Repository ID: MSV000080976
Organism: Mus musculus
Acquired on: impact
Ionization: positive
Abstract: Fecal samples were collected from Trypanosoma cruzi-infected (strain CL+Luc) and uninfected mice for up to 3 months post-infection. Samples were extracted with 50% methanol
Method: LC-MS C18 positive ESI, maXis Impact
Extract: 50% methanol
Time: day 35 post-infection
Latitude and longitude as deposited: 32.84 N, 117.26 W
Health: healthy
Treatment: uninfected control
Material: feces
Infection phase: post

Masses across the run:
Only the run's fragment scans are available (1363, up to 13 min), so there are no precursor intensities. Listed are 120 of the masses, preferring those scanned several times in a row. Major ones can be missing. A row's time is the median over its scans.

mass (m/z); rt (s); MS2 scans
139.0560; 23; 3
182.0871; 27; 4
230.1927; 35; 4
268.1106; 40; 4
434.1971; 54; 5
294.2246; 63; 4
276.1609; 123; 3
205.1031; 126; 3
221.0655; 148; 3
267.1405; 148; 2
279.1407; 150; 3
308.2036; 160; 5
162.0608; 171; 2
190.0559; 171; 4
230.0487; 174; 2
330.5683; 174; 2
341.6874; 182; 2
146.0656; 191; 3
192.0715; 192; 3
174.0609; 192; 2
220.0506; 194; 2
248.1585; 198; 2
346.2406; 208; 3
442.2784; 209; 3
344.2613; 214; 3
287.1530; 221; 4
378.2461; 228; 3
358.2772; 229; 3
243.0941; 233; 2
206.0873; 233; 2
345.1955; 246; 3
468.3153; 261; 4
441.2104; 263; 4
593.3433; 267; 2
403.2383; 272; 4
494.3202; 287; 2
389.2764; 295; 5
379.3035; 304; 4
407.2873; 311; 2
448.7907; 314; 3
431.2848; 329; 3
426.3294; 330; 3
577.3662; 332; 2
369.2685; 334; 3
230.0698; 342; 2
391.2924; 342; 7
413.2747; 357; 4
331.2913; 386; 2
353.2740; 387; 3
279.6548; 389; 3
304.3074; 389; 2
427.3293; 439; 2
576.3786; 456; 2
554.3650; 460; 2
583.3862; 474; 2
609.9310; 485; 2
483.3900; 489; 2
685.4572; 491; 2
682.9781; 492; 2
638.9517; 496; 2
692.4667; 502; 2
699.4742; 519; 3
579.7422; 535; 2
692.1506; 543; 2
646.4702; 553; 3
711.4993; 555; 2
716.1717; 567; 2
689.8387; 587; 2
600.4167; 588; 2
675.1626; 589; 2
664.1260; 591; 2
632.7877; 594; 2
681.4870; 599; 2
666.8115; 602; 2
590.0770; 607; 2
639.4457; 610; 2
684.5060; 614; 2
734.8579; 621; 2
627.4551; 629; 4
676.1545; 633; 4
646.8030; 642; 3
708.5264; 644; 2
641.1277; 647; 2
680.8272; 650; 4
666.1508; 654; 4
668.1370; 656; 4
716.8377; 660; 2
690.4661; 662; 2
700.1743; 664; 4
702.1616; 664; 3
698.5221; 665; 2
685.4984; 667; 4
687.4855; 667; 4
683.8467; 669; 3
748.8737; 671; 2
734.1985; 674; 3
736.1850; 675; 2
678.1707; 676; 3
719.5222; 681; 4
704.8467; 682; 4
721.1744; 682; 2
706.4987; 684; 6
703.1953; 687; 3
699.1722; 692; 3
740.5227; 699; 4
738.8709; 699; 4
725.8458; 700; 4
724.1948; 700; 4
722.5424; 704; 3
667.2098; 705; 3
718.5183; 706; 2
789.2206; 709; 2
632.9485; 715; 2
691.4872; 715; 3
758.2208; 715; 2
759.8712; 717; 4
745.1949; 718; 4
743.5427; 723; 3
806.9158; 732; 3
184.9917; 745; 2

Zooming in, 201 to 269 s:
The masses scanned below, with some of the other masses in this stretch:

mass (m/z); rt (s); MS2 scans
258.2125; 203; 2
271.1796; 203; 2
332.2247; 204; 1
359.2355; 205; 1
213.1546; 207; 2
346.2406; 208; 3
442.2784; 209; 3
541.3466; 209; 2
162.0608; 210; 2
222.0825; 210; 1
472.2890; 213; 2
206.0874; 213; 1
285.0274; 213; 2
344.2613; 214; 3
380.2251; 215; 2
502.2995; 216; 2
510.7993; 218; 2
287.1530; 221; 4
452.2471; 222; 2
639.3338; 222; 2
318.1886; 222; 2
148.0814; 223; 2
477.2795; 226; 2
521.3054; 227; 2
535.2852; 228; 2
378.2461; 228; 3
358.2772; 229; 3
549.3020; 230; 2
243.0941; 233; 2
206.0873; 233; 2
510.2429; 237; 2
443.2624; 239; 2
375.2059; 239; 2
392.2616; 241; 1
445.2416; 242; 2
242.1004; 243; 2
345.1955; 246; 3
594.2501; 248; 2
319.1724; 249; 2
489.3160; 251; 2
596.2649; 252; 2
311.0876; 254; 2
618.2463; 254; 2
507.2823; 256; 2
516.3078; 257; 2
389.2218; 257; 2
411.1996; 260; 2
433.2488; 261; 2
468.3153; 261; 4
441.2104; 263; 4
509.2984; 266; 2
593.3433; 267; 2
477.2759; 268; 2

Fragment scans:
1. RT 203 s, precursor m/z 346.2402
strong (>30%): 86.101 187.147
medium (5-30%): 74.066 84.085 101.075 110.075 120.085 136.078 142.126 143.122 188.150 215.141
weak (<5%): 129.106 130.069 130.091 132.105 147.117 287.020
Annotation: Best ion formula, uncertain: C21H32NO3+. This scan alone may not settle the call.

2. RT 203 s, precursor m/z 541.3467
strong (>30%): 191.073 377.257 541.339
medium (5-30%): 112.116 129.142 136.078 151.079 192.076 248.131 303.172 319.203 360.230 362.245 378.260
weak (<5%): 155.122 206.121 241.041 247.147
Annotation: C30H45N4O5+; most likely C30H44N4O5 as [M+H]+. No structure assigned.

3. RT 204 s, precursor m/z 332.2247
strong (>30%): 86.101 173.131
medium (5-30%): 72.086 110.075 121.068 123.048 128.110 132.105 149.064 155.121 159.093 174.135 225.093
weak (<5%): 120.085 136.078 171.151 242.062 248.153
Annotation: Best ion formula, uncertain: C20H30NO3+. The call may need more than this one scan.

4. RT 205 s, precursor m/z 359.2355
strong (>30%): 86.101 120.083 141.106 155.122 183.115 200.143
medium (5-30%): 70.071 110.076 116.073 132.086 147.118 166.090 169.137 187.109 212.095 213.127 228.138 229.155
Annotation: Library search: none. Formula: undetermined.

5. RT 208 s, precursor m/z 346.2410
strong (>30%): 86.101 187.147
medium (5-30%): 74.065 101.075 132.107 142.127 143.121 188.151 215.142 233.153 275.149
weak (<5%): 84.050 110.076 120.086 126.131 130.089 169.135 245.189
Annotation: Best ion formula, uncertain: C21H32NO3+. This scan alone may not settle the call.

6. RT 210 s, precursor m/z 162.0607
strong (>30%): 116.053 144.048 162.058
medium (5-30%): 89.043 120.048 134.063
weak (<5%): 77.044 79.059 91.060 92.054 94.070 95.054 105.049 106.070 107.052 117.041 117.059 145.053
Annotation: C6H12NO2S+; most likely C6H11NO2S as [M+H]+. No structure assigned.

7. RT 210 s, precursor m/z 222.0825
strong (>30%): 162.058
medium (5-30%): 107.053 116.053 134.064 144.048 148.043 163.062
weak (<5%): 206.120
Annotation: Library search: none. Ranked ion formulas (unconfirmed): C8H16NO4S+, score 0.40.

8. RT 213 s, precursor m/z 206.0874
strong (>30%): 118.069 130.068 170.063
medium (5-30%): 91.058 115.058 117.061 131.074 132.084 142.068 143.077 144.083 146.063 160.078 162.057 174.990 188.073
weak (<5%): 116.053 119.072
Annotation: Best ion formula, uncertain: C8H16NO3S+. The call may need more than this one scan.

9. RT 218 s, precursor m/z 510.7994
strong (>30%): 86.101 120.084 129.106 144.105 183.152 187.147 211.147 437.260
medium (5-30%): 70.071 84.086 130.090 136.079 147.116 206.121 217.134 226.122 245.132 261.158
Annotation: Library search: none. Formula: undetermined.

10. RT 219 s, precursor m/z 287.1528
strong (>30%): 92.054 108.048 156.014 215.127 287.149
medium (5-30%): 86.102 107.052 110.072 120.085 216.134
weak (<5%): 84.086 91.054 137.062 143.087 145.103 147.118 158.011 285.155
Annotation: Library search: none. Formula: undetermined.

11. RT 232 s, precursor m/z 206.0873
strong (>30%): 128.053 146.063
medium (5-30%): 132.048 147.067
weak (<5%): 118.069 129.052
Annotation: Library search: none. Ranked ion formulas (unconfirmed): C8H16NO3S+, score 0.50.

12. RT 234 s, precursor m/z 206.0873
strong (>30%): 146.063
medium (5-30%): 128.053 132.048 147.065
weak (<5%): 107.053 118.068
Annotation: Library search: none. Ranked ion formulas (unconfirmed): C8H16NO3S+, score 0.29.

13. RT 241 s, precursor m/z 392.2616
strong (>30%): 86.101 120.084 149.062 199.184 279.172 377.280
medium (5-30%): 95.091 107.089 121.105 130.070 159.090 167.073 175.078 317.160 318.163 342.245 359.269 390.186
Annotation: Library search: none. Formula: undetermined.

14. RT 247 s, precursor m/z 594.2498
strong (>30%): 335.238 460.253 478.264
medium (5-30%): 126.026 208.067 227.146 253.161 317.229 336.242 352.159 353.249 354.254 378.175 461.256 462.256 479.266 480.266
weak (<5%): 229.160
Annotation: C26H44NO10S2+; most likely C26H43NO10S2 as [M+H]+. No structure assigned. Class: Steroids and steroid derivatives.

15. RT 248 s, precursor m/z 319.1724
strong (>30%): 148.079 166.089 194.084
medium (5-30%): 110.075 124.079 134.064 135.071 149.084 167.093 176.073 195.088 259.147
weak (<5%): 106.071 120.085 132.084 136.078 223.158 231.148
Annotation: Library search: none. Ranked ion formulas (unconfirmed): C14H27N2O4S+, score 0.18.

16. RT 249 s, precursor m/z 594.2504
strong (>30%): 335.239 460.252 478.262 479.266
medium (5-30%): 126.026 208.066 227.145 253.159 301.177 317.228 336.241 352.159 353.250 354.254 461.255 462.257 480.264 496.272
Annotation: C26H44NO10S2+; most likely C26H43NO10S2 as [M+H]+. No structure assigned. Class: Steroids and steroid derivatives.

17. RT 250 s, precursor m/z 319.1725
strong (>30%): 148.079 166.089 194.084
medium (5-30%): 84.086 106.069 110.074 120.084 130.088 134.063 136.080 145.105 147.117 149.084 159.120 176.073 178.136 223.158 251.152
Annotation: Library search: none. Formula: undetermined.

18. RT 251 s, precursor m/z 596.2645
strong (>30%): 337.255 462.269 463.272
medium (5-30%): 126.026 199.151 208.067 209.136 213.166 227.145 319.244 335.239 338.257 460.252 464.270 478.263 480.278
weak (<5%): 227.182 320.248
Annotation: [M+H]+ of C26H45NO10S2; a weak lead is 3-Sulfocholyltaurine, CC(CCC(=O)NCCS(=O)(=O)O)C1CCC2C3C(O)CC4CC(OS(=O)(=O)O)CCC4(C)C3CC(O)C12C or something close to it.
Candidates for C26H45NO10S2 [M+H]+, with the chance of each:
- 40% 3-Sulfocholyltaurine, CC(CCC(=O)NCCS(=O)(=O)O)C1CCC2C3C(O)CC4CC(OS(=O)(=O)O)CCC4(C)C3CC(O)C12C
- 13% CC(CCC(=O)NCCS(=O)(=O)O)C1CCC2C3C(OS(=O)(=O)O)CC4CC(O)CCC4(C)C3CC(O)C12C
- 6% CC(CCC(=O)NCCS(=O)(=O)O)C1CCC2C3C(OS(=O)(=O)O)C(O)C4CC(O)CCC4(C)C3CCC12C
- 41% something else

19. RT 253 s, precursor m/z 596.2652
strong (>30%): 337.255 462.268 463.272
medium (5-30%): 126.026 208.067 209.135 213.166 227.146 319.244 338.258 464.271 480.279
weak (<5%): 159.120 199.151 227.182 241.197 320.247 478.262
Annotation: [M+H]+ of C26H45NO10S2; a weak lead is 3-Sulfocholyltaurine, CC(CCC(=O)NCCS(=O)(=O)O)C1CCC2C3C(O)CC4CC(OS(=O)(=O)O)CCC4(C)C3CC(O)C12C or something close to it. Class: Steroids and steroid derivatives.
Candidates for C26H45NO10S2 [M+H]+, with the chance of each:
- 40% 3-Sulfocholyltaurine, CC(CCC(=O)NCCS(=O)(=O)O)C1CCC2C3C(O)CC4CC(OS(=O)(=O)O)CCC4(C)C3CC(O)C12C
- 13% CC(CCC(=O)NCCS(=O)(=O)O)C1CCC2C3C(OS(=O)(=O)O)CC4CC(O)CCC4(C)C3CC(O)C12C
- 6% CC(CCC(=O)NCCS(=O)(=O)O)C1CCC2C3C(OS(=O)(=O)O)C(O)C4CC(O)CCC4(C)C3CCC12C
- 41% something else

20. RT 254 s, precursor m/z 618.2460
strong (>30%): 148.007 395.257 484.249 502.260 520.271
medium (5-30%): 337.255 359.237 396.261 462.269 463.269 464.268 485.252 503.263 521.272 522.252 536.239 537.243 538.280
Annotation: Comes out with scan 18, and together they fit one molecule, C26H45NO10S2, as [M+H]+ there and [M+Na]+ here. [M+Na]+ of C26H45NO10S2; a weak lead is 3-Sulfocholyltaurine, CC(CCC(=O)NCCS(=O)(=O)O)C1CCC2C3C(O)CC4CC(OS(=O)(=O)O)CCC4(C)C3CC(O)C12C or something close to it. Class: Steroids and steroid derivatives.
Candidates for C26H45NO10S2 [M+Na]+, with the chance of each:
- 13% 3-Sulfocholyltaurine, CC(CCC(=O)NCCS(=O)(=O)O)C1CCC2C3C(O)CC4CC(OS(=O)(=O)O)CCC4(C)C3CC(O)C12C
- 9% CC(CCC(=O)NCCS(=O)(=O)O)C1CCC2C3C(OS(=O)(=O)O)CC4CC(O)CCC4(C)C3CC(O)C12C
- 7% CC(CCC(=O)NCCS(=O)(=O)O)C1CCC2C3C(OS(=O)(=O)O)C(O)C4CC(O)CCC4(C)C3CCC12C
- 71% something else

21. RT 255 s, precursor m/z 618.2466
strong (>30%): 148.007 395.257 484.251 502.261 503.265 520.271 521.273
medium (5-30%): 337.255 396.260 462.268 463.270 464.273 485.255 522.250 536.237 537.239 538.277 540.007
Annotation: Appears at about the same time as scan 18, and the two masses fit one molecule, C26H45NO10S2, as [M+H]+ there and [M+Na]+ here. The ion is then C26H45NNaO10S2+.

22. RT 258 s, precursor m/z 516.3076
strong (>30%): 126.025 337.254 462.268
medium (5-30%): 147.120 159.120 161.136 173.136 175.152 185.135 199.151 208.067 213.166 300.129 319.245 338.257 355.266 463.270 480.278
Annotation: The ion is C26H46NO7S+.

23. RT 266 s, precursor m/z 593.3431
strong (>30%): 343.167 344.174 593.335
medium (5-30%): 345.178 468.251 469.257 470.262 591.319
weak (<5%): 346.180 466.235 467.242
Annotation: C33H45N4O6+; most likely C33H44N4O6 as [M+H]+. No structure assigned.
Candidates for C33H44N4O6 [M+H]+, with the chance of each:
- 12% CCC1=C(C)C(=O)NC1CC1=NC(=Cc2[nH]c(CC3NC(=O)C(CC)C3C)c(C)c2CCC(=O)O)C(CCC(=O)O)=C1C (in silico)
- 4% CCC=C(C)C(Cc1[nH]c(C=C2N=C(CC3NC(=O)C(C)=C3CC)C(C)=C2CCC(=O)O)c(CCC(=O)O)c1C)NC=O
- 84% something else

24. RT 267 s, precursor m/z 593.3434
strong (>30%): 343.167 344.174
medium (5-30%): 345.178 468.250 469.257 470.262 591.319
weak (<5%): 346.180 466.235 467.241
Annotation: C33H45N4O6+; most likely C33H44N4O6 as [M+H]+. No structure assigned.
Candidates for C33H44N4O6 [M+H]+, with the chance of each:
- 12% CCC1=C(C)C(=O)NC1CC1=NC(=Cc2[nH]c(CC3NC(=O)C(CC)C3C)c(C)c2CCC(=O)O)C(CCC(=O)O)=C1C (in silico)
- 4% CCC=C(C)C(Cc1[nH]c(C=C2N=C(CC3NC(=O)C(C)=C3CC)C(C)=C2CCC(=O)O)c(CCC(=O)O)c1C)NC=O
- 84% something else

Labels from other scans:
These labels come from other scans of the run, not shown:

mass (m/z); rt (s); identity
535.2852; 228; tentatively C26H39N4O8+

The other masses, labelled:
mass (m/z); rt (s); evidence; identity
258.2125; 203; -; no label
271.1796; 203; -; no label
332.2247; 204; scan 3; tentatively C20H30NO3+
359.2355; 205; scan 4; no label
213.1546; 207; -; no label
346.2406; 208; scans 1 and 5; tentatively C21H32NO3+
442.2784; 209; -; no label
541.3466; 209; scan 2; probably C30H44N4O5 [M+H]+
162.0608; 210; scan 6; probably C6H11NO2S [M+H]+
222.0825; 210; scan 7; no label
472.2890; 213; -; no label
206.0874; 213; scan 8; tentatively C8H16NO3S+
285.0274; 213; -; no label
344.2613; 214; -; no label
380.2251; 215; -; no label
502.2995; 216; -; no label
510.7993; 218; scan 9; no label
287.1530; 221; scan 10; no label
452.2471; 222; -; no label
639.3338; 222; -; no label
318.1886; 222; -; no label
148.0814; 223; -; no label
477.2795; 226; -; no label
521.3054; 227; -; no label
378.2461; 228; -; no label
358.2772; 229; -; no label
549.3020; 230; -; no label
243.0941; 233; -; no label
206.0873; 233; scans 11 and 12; no label
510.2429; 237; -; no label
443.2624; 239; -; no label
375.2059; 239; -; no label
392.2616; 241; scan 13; no label
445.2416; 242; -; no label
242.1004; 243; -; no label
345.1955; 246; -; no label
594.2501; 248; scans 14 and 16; probably C26H43NO10S2 [M+H]+
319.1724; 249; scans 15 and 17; no label
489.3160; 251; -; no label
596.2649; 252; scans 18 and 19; tentatively 3-Sulfocholyltaurine or an isomer, C26H45NO10S2 [M+H]+
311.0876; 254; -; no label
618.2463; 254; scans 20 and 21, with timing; probably [M+Na]+ of the molecule that gives 596.2649 (tentatively 3-Sulfocholyltaurine or an isomer)
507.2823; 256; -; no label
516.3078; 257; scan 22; C26H46NO7S+
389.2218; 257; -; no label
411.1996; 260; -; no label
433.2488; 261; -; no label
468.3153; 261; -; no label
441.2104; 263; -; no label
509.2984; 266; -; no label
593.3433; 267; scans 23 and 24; probably C33H44N4O6 [M+H]+
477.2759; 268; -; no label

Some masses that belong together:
- At 252 s, 2 masses probably come from one molecule, tentatively 3-Sulfocholyltaurine or an isomer (C26H45NO10S2): 596.2649 [M+H]+ and 618.2463 [M+Na]+.